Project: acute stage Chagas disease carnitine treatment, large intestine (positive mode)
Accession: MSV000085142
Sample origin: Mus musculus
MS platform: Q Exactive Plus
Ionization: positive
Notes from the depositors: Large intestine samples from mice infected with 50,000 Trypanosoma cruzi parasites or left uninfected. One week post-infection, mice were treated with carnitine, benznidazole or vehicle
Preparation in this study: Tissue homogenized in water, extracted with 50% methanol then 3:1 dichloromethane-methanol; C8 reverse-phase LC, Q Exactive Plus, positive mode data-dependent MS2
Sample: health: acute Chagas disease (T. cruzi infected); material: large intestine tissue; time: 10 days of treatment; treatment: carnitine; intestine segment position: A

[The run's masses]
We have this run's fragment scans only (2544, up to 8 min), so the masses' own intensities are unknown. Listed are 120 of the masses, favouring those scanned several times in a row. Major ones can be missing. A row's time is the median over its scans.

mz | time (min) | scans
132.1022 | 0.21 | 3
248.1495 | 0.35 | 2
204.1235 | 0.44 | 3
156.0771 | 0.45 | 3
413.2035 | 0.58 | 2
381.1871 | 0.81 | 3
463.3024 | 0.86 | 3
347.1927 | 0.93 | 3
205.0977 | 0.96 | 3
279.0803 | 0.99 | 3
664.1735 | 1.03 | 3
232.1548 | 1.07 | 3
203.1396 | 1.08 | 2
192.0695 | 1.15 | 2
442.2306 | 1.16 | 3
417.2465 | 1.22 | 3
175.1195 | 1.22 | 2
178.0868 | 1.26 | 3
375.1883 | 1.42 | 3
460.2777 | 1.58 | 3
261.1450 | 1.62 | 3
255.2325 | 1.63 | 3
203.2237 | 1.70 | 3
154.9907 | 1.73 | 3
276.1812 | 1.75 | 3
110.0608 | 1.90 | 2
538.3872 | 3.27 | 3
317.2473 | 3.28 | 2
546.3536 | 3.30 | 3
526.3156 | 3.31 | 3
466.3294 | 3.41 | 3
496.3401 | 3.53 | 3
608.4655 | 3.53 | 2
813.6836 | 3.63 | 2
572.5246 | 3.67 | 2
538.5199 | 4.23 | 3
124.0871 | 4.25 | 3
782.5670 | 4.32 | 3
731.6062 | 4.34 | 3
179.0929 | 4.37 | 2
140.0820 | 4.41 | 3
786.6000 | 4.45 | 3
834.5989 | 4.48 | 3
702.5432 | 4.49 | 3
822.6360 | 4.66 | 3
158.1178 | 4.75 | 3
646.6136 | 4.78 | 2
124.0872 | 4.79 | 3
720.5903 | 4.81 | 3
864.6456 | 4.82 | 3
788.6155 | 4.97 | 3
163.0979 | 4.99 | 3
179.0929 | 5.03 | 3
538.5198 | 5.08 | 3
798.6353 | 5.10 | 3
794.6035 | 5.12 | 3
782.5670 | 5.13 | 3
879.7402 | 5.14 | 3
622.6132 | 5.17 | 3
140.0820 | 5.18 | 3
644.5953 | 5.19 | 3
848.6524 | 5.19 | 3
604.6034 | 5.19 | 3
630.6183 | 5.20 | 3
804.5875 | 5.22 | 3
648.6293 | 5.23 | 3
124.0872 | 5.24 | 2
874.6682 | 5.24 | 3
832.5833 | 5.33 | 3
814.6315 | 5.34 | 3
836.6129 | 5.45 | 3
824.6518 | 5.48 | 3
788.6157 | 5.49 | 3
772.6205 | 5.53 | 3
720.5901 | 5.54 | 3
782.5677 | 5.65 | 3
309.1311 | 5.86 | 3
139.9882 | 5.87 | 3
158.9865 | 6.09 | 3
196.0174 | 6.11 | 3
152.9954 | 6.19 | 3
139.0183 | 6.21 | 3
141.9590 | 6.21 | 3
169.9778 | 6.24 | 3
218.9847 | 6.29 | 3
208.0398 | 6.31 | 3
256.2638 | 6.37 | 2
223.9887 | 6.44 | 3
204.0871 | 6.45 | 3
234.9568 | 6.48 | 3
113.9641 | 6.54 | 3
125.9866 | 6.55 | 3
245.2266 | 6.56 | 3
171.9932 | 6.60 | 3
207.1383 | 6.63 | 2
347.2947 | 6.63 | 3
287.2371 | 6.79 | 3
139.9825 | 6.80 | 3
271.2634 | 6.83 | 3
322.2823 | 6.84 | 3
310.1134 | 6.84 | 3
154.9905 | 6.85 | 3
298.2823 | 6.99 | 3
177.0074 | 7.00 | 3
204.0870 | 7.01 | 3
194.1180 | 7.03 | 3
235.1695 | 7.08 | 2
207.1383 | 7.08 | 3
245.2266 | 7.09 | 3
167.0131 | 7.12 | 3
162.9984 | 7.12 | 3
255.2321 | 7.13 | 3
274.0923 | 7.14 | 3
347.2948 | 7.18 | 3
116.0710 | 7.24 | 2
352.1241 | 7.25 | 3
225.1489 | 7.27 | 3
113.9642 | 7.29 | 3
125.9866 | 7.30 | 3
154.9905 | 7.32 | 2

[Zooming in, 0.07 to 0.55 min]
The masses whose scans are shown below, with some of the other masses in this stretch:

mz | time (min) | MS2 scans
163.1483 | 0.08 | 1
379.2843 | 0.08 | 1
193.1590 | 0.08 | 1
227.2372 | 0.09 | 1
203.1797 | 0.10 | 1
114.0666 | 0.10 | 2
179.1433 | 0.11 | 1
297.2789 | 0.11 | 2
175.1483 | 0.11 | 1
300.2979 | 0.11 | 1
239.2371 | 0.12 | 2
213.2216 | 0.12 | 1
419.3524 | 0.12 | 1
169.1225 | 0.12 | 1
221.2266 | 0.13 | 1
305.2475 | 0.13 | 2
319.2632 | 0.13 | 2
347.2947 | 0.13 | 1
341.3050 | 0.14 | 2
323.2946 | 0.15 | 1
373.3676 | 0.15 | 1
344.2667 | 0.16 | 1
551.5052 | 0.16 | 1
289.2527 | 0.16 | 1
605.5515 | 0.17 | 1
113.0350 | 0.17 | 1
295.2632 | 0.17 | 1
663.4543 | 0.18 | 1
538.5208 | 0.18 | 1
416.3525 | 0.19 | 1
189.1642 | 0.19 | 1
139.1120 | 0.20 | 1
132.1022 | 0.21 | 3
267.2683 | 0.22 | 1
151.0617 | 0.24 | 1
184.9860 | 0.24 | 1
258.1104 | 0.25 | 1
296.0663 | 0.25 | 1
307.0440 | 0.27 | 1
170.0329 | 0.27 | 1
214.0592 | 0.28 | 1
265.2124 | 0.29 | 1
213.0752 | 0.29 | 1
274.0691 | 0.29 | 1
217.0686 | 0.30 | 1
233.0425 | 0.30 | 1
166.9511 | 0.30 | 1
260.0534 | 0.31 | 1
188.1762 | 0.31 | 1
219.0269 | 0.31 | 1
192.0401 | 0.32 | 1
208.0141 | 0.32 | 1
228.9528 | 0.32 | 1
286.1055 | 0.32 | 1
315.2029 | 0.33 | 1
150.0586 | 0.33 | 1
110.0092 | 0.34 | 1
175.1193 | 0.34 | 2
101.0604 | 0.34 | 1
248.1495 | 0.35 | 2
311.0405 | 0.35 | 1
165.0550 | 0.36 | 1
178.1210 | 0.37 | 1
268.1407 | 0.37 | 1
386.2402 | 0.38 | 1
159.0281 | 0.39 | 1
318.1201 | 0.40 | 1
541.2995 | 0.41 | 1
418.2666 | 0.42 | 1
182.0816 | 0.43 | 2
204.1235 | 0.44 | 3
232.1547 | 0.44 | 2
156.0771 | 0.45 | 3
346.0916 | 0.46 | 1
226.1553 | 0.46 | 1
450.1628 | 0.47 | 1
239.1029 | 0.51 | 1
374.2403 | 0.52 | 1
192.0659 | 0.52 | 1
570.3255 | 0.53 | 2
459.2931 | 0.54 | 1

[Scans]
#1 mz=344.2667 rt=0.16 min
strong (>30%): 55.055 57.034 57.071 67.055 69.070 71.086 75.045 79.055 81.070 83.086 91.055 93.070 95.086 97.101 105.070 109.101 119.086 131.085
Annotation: Best ion formula, uncertain: C23H35O2+. What was isolated is the M+1 isotope of that ion.

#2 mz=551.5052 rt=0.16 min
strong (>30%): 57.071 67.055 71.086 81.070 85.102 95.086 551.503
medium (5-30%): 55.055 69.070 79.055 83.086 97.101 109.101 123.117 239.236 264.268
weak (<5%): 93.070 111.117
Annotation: Best ion formula, uncertain: C35H67O4+.
Assigned peaks:
  551.503 precursor
  239.236 C16H31O+
  123.117 C9H15+
  111.117 C8H15+
  109.101 C8H13+
  97.101 C7H13+
  95.086 C7H11+
  93.070 C7H9+
  85.102 C6H13+
  83.086 C6H11+
  81.070 C6H9+
  79.055 C6H7+
  71.086 C5H11+
  69.070 C5H9+
  67.055 C5H7+
  57.071 C4H9+
  55.055 C4H7+

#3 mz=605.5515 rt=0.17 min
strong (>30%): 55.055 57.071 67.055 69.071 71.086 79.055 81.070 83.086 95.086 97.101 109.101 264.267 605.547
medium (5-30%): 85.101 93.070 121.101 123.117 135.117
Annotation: Formula candidates: C39H73O4+ 0.82. If C39H73O4+: assigned product ions: 135.117 C10H15+, 123.117 C9H15+, 121.101 C9H13+, 109.101 C8H13+, 97.101 C7H13+, 95.086 C7H11+, 93.070 C7H9+, 85.101 C6H13+, 83.086 C6H11+, 81.070 C6H9+, 79.055 C6H7+, 71.086 C5H11+, 69.071 C5H9+, 67.055 C5H7+, 57.071 C4H9+, 55.055 C4H7+.

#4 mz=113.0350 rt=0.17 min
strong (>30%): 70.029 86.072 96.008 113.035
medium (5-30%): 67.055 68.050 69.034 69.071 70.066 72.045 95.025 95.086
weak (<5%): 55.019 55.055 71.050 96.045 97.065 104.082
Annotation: [M+H]+ of C4H4N2O2, probably Uracil, O=c1cc[nH]c(=O)[nH]1.

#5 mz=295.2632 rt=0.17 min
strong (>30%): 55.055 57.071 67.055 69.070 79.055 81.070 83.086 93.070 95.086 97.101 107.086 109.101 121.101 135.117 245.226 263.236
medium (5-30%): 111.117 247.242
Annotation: A weak lead: FA 18:1;O methyl ester, C19H36O3, [M+H-H2O]+.
Assigned peaks:
  263.236 C18H31O+ loss of CH4O
  247.242 C18H31+ loss of CH4O2
  245.226 C18H29+
  135.117 C10H15+ loss of C9H20O2
  121.101 C9H13+ loss of C10H22O2
  111.117 C8H15+ loss of C11H20O2
  109.101 C8H13+ loss of C11H22O2
  107.086 C8H11+ loss of C11H24O2
  97.101 C7H13+ loss of C12H22O2
  95.086 C7H11+
  93.070 C7H9+
  83.086 C6H11+
  81.070 C6H9+
  79.055 C6H7+
  69.070 C5H9+
  67.055 C5H7+
  57.071 C4H9+
  55.055 C4H7+

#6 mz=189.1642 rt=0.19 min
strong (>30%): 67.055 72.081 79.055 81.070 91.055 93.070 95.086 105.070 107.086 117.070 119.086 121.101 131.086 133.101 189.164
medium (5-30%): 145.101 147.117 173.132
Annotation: Mass differences fit C3H6 to 147.117, C4H8 to 133.101, C5H8 to 121.101. Small ions: 173.132 C13H17+, 147.117 C11H15+, 145.101 C11H13+, 133.101 C10H13+, 131.086 C10H11+, 121.101 C9H13+, 119.086 C9H11+, 117.070 C9H9+, 107.086 C8H11+, 105.070 C8H9+, 95.086 C7H11+, 93.070 C7H9+, 91.055 C7H7+, 81.070 C6H9+, 79.055 C6H7+, 67.055 C5H7+. Often a marker: 91.055 (benzyl or tropylium); isomers are possible.

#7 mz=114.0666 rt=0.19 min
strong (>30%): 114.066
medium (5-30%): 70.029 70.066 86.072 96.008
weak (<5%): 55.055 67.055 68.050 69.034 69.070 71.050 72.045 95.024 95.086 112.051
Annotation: Likely formula C4H7N3O ([M+H]+, ion C4H8N3O+).

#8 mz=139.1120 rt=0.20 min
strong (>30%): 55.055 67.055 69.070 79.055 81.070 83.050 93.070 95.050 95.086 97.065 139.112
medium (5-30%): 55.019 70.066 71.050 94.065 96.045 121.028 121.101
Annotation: Mass differences fit H2O to 121.101, C3H6 to 97.065, C2H6O to 93.070, C4H8 to 83.050. Small ions: 121.101 C9H13+, 95.086 C7H11+, 94.065 C6H8N+, 93.070 C7H9+, 83.050 C5H7O+, 81.070 C6H9+, 79.055 C6H7+, 71.050 C4H7O+, 70.066 C4H8N+, 69.070 C5H9+, 67.055 C5H7+, 55.055 C4H7+, 55.019 C3H3O+. Often a marker: 70.066 (proline immonium); isomers are possible.

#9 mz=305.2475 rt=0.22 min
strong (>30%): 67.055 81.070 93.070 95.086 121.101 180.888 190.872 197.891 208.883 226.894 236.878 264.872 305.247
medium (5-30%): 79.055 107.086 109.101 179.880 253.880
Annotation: The ion is C20H33O2+.

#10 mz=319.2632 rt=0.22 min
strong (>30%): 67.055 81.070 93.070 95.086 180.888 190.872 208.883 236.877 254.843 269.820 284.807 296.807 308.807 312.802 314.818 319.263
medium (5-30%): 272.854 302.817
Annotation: The ion is C21H35O2+. A better scan would help confirm this. Some main peaks are unassigned, so the spectrum may be mixed.

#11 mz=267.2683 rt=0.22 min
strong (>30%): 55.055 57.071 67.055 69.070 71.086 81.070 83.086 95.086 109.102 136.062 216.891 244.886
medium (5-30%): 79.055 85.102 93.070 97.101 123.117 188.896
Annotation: Small ions: 123.117 C9H15+, 109.102 C8H13+, 97.101 C7H13+, 95.086 C7H11+, 85.102 C6H13+, 83.086 C6H11+, 81.070 C6H9+, 71.086 C5H11+, 69.070 C5H9+, 67.055 C5H7+, 57.071 C4H9+, 55.055 C4H7+.

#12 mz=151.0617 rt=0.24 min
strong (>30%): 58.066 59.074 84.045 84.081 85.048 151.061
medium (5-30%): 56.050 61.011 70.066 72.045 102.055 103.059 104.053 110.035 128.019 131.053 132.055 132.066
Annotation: Best ion formula, uncertain: C6H7N4O+. A better scan would help confirm this. Some main peaks are unassigned, so the spectrum may be mixed.

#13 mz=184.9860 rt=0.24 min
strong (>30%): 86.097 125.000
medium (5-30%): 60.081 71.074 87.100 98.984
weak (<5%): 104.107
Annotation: Reads as inorganic or metal-containing ion. A better scan would help confirm this.

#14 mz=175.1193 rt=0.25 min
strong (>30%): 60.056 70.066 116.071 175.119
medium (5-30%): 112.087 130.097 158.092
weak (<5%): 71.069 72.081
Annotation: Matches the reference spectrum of Arginine. Formula C6H14N4O2, ion [M+H]+, structure N=C(N)NCCCC(N)C(=O)O. Belongs to Organic acids and derivatives > Carboxylic acids and derivatives.
Assigned peaks:
  175.119 precursor
  158.092 C6H12N3O2+ loss of NH3
  130.097 C5H12N3O+ loss of CH3NO
  116.071 C5H10NO2+ from *CCCC(N)C(=O)O
  112.087 C5H10N3+ loss of CH5NO2
  72.081 C4H10N+ loss of C2H5N3O2
  70.066 C4H8N+ loss of C2H7N3O2

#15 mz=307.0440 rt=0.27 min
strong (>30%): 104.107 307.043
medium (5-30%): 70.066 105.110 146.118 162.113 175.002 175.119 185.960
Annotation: Mass differences fit C5H8O4 to 175.002. Small ions: 104.107 C5H14NO+, 70.066 C4H8N+. Often a marker: 104.107 (choline); isomers are possible.

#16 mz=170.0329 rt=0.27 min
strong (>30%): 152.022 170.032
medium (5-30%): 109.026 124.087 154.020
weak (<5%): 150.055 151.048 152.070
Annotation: [M+K]+ of C4H9N3O2, probably Creatine, CN(CC(=O)O)C(=N)N. Class: Carboxylic acids and derivatives. This ion alone may not settle the call.
Assigned peaks:
  170.032 precursor
  152.022 C4H7KN3O+ loss of H2O

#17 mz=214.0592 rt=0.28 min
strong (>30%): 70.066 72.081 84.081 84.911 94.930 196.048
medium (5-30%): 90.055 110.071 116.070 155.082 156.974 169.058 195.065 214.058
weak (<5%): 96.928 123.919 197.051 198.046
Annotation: [M+K]+ of C6H13N3O3; best candidate, uncertain: Citrulline, NC(=O)NCCCC(N)C(=O)O. This ion alone may not settle the call.
Assigned peaks:
  214.058 precursor
  196.048 C6H11KN3O2+ loss of H2O
  116.070 C5H10NO2+ loss of CH3KN2O
  110.071 C5H8N3+
  90.055 C3H8NO2+ loss of C3H5KN2O
  84.081 C5H10N+ loss of CH3KN2O3
  72.081 C4H10N+ loss of C2H3KN2O3
  70.066 C4H8N+ loss of C2H5KN2O3

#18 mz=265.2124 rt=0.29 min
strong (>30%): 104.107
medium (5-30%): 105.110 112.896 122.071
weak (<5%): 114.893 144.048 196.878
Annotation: Small ions: 122.071 C6H8N3+, 104.107 C5H14NO+. Often a marker: 104.107 (choline); isomers are possible. Formula candidates: C12H29N2O4+ 0.08.

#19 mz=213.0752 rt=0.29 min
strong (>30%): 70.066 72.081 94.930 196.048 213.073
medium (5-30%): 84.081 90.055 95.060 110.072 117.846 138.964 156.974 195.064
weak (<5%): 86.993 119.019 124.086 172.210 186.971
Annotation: Elutes with scan 14, and together they fit one molecule, C6H14N4O2, as [M+H]+ there and [M+K]+ here. [M+K]+ of C6H14N4O2; best candidate, uncertain: Arginine, NC(N)=NCCCC(N)C(=O)O. Class: Carboxylic acids and derivatives. This ion alone may not settle the call.
Assigned peaks:
  213.073 precursor
  196.048 C6H11KN3O2+ loss of NH3
  195.064 C6H12KN4O+ loss of H2O
  124.086 C6H10N3+
  110.072 C5H8N3+
  95.060 C5H7N2+
  90.055 C3H8NO2+ loss of C3H6KN3
  84.081 C5H10N+ loss of CH4KN3O2
  72.081 C4H10N+ loss of C2H4KN3O2
  70.066 C4H8N+ loss of C2H6KN3O2

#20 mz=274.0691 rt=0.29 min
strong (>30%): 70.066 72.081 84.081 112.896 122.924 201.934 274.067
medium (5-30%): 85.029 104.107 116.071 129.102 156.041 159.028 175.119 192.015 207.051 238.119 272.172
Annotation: Small ions: 116.071 C5H10NO2+, 104.107 C5H14NO+, 85.029 C4H5O2+, 84.081 C5H10N+, 72.081 C4H10N+, 70.066 C4H8N+. Often a marker: 104.107 (choline), 84.081 (lysine or pipecolate immonium), 70.066 (proline immonium); isomers are possible.

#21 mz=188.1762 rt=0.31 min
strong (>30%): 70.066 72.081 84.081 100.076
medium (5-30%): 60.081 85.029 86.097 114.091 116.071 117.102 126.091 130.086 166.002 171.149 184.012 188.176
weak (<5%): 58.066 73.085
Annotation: Tentative: N1-Acetylspermidine (C9H21N3O, [M+H]+), CC(=O)NCCCNCCCCN, or a close isomer. Class: Organic acids and derivatives / Carboximidic acids and derivatives.
Assigned peaks:
  188.176 precursor
  171.149 C9H19N2O+ loss of NH3
  117.102 C5H13N2O+ loss of C4H9N
  114.091 C6H12NO+ loss of C3H10N2
  100.076 C5H10NO+ loss of C4H12N2
  86.097 C5H12N+ loss of C4H10N2O
  84.081 C5H10N+ loss of C4H12N2O
  72.081 C4H10N+ loss of C5H12N2O
  70.066 C4H8N+ loss of C5H14N2O
  60.081 C3H10N+ loss of C6H12N2O
  58.066 C3H8N+ loss of C6H14N2O

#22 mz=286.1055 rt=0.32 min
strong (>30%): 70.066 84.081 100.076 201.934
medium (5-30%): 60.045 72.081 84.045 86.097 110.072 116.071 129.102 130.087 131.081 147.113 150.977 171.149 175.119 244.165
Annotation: The ion is C11H21KNO5+. This ion alone may not settle the call.
Assigned peaks:
  130.087 C6H12NO2+ loss of C5H9KO3
  116.071 C5H10NO2+ loss of C6H11KO3
  100.076 C5H10NO+ loss of C6H11KO4
  86.097 C5H12N+
  84.081 C5H10N+
  84.045 C4H6NO+
  72.081 C4H10N+
  70.066 C4H8N+
  60.045 C2H6NO+

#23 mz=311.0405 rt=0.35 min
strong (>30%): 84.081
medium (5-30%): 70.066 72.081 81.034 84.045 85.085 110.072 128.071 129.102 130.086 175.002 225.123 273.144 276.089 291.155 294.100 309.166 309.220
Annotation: Small ions: 84.081 C5H10N+, 84.045 C4H6NO+, 81.034 C5H5O+, 72.081 C4H10N+, 70.066 C4H8N+. Often a marker: 84.081 (lysine or pipecolate immonium), 70.066 (proline immonium); isomers are possible.

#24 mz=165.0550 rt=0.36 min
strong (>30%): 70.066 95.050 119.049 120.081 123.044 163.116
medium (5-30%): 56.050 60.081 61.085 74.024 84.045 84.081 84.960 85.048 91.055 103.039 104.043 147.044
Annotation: Mass differences fit H2O to 147.044, C2H2O to 123.044, CH2O2 to 119.049, C2H2O3 to 91.055. Small ions: 91.055 C7H7+, 84.045 C4H6NO+, 60.081 C3H10N+, 56.050 C3H6N+.

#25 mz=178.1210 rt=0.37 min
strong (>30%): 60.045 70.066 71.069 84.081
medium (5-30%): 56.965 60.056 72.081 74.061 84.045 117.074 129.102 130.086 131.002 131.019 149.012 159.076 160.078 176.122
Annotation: Small ions: 84.081 C5H10N+, 84.045 C4H6NO+, 74.061 C3H8NO+, 72.081 C4H10N+, 70.066 C4H8N+, 60.045 C2H6NO+. Often a marker: 84.081 (lysine or pipecolate immonium), 70.066 (proline immonium); isomers are possible.

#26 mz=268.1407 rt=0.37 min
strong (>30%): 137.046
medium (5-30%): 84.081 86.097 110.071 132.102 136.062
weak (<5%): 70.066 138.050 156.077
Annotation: Likely formula C11H17N5O3 ([M+H]+, ion C11H18N5O3+). Class: Carboxylic acids and derivatives. A better scan would help confirm this.
Assigned peaks:
  156.077 C6H10N3O2+ loss of C5H8N2O
  137.046 C5H5N4O+ loss of C6H13NO2
  136.062 C5H6N5+ loss of C6H12O3
  132.102 C6H14NO2+ loss of C5H4N4O
  110.071 C5H8N3+ loss of C6H10N2O3
  86.097 C5H12N+ loss of C6H6N4O3
  84.081 C5H10N+ loss of C6H8N4O3
  70.066 C4H8N+ loss of C7H10N4O3

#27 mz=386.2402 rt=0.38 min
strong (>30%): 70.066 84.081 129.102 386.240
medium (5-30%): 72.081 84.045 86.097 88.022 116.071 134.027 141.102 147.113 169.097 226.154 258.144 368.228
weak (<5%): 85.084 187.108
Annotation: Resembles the [M+H]+ spectrum of alanylprolyllysine (CC(N)C(=O)N1CCCC1C(=O)NC(CCCCN)C(=O)O, m/z 315.2027); the precursor differs by +C3H5NO. (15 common, 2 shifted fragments) So [M+H]+ of C17H31N5O5. The formula is firmer than the structure.
Assigned peaks:
  386.240 precursor
  368.228 C17H30N5O4+ loss of H2O
  258.144 C11H20N3O4+ loss of C6H12N2O
  226.154 C11H20N3O2+ loss of C6H12N2O3
  187.108 C8H15N2O3+ loss of C9H17N3O2
  169.097 C8H13N2O2+
  147.113 C6H15N2O2+
  141.102 C7H13N2O+
  129.102 C6H13N2O+
  116.071 C5H10NO2+
  84.081 C5H10N+
  70.066 C4H8N+

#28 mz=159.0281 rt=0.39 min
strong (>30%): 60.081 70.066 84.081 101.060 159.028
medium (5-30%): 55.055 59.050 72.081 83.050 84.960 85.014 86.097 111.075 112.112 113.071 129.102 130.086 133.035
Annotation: Small ions: 83.050 C5H7O+, 59.050 C3H7O+, 55.055 C4H7+.

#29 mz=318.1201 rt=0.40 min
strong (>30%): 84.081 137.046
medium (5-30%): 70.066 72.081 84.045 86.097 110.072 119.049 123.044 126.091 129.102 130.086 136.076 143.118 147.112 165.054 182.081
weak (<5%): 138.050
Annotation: Small ions: 147.112 C6H15N2O2+, 86.097 C5H12N+, 84.081 C5H10N+, 84.045 C4H6NO+, 72.081 C4H10N+, 70.066 C4H8N+. Often a marker: 84.081 (lysine or pipecolate immonium), 70.066 (proline immonium); isomers are possible. Formula candidates: C14H16N5O4+ 0.30.

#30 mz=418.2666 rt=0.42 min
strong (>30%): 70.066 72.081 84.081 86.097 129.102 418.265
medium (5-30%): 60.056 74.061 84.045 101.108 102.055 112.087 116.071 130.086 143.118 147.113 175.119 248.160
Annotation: Best ion formula, uncertain: C18H36N5O6+.
Assigned peaks:
  418.265 precursor
  248.160 C10H22N3O4+ loss of C8H14N2O2
  175.119 C6H15N4O2+
  147.113 C6H15N2O2+
  143.118 C7H15N2O+
  130.086 C6H12NO2+
  129.102 C6H13N2O+
  116.071 C5H10NO2+
  112.087 C5H10N3+
  102.055 C4H8NO2+
  101.108 C5H13N2+
  86.097 C5H12N+
  84.081 C5H10N+
  84.045 C4H6NO+
  74.061 C3H8NO+
  72.081 C4H10N+
  70.066 C4H8N+

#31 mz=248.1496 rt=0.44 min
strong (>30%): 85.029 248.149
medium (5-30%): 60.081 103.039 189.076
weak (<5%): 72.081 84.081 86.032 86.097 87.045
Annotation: Lipid CAR 4:0;O (C11H21NO5, [M+H]+), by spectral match. Compound class: acylcarnitine.
Assigned peaks:
  248.149 precursor
  189.076 C8H13O5+ loss of C3H9N
  103.039 C4H7O3+ loss of C7H15NO2
  85.029 C4H5O2+ loss of C7H17NO3
  60.081 C3H10N+ loss of C8H12O5

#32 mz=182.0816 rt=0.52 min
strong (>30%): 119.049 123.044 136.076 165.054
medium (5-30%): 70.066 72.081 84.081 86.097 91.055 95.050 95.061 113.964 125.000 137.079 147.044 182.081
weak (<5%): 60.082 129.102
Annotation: Tentative: Tyrosine (C9H11NO3, [M+H]+), NC(Cc1ccc(O)cc1)C(=O)O, or a close isomer. Compound class: Organic acids and derivatives / Carboxylic acids and derivatives.
Assigned peaks:
  182.081 precursor
  165.054 C9H9O3+ loss of NH3
  147.044 C9H7O2+ loss of H2O + NH3
  136.076 C8H10NO+ loss of CH2O2
  123.044 C7H7O2+ loss of C2H5NO
  119.049 C8H7O+ loss of CH5NO2
  95.050 C6H7O+ loss of C3H5NO2
  91.055 C7H7+ loss of C2H5NO3

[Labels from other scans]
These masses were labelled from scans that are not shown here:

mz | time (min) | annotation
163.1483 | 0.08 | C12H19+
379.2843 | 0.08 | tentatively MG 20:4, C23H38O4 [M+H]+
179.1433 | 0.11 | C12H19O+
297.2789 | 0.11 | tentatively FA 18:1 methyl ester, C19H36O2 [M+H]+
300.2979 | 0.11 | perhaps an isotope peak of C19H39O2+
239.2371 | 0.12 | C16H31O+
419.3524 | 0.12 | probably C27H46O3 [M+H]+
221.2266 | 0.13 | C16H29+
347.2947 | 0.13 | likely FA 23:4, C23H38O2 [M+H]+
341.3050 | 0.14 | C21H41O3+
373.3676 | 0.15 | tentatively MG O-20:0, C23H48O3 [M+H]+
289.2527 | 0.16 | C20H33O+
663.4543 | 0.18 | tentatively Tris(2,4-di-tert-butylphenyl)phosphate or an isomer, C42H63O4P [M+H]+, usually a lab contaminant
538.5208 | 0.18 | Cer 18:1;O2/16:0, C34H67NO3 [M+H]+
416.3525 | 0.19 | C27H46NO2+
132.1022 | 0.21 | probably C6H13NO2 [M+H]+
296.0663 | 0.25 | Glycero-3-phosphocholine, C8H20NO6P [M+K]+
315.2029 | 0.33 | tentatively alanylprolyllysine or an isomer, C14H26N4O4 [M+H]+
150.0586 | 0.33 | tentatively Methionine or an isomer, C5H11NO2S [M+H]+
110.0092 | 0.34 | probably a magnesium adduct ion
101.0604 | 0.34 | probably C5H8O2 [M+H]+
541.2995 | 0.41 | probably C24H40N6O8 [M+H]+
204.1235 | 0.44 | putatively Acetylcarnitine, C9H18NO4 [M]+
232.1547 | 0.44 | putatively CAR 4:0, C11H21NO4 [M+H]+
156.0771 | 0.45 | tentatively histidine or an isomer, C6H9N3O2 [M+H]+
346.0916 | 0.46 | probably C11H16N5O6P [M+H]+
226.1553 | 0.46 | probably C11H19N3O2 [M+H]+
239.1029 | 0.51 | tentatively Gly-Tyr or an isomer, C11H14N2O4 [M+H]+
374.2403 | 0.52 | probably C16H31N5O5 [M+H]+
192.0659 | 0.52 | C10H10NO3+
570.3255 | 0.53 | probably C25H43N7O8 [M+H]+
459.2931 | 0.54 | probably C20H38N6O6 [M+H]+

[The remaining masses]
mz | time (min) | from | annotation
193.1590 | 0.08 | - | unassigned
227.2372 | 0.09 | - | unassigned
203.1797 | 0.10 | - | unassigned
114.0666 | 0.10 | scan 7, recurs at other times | probably C4H7N3O [M+H]+ (perhaps background, or a peak's tail)
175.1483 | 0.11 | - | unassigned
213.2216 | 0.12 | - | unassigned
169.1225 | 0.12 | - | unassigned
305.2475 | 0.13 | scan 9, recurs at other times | probably C20H33O2+ (perhaps background, or a peak's tail)
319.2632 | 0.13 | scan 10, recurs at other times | probably C21H35O2+ (the spectrum may be mixed) (perhaps background, or a peak's tail)
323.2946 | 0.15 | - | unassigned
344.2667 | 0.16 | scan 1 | perhaps an isotope peak of C23H35O2+
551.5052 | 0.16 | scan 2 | tentatively C35H67O4+
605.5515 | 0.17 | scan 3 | unassigned
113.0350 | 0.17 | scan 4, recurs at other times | likely Uracil, C4H4N2O2 [M+H]+ (perhaps background, or a peak's tail)
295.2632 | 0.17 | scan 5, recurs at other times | tentatively FA 18:1;O methyl ester, C19H36O3 [M+H-H2O]+ (perhaps background, or a peak's tail)
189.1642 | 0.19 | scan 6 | unassigned
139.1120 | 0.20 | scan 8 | unassigned
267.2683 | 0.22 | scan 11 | unassigned
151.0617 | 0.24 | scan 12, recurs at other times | tentatively C6H7N4O+ (the spectrum may be mixed) (perhaps background, or a peak's tail)
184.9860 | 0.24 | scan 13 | probably an inorganic or metal-containing ion
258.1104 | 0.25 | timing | probably [M+H]+ of the molecule that gives 296.0663 (Glycero-3-phosphocholine)
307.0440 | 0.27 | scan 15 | unassigned
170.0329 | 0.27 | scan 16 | likely Creatine, C4H9N3O2 [M+K]+
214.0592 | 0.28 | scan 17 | tentatively Citrulline, C6H13N3O3 [M+K]+
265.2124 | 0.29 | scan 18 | unassigned
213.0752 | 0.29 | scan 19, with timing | probably [M+K]+ of the molecule that gives 175.1193 (putatively Arginine)
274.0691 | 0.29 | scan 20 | unassigned
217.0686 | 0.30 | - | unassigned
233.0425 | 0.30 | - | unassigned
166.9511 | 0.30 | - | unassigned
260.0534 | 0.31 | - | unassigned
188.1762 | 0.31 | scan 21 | tentatively N1-Acetylspermidine or an isomer, C9H21N3O [M+H]+
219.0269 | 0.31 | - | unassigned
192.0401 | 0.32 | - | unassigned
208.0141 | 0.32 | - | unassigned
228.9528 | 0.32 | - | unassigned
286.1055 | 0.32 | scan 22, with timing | probably [M+K]+ of the molecule that gives 248.1495 (putatively CAR 4:0;O)
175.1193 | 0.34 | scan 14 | putatively Arginine, C6H14N4O2 [M+H]+
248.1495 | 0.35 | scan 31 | putatively CAR 4:0;O, C11H21NO5 [M+H]+
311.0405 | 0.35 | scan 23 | unassigned
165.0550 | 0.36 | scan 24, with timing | probably [M+H-NH3]+ of the molecule that gives 182.0816 (tentatively Tyrosine or an isomer)
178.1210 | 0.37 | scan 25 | unassigned
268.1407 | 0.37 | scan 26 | probably C11H17N5O3 [M+H]+
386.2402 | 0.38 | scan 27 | probably C17H31N5O5 [M+H]+
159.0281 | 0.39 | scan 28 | unassigned
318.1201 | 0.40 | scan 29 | unassigned
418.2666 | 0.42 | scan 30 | tentatively C18H36N5O6+
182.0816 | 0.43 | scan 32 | tentatively Tyrosine or an isomer, C9H11NO3 [M+H]+
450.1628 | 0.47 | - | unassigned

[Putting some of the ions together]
- At 0.25 min, 2 masses probably come from one molecule, Glycero-3-phosphocholine (C8H20NO6P): 296.0663 [M+K]+ and 258.1104 [M+H]+.
- At 0.34 min, 2 masses probably come from one molecule, putatively Arginine (C6H14N4O2): 175.1193 [M+H]+ and 213.0752 [M+K]+.
- At 0.35 min, 2 masses probably come from one molecule, putatively CAR 4:0;O (C11H21NO5): 248.1495 [M+H]+ and 286.1055 [M+K]+.
- At 0.43 min, 2 masses probably come from one molecule, tentatively Tyrosine or an isomer (C9H11NO3): 182.0816 [M+H]+ and 165.0550 [M+H-NH3]+.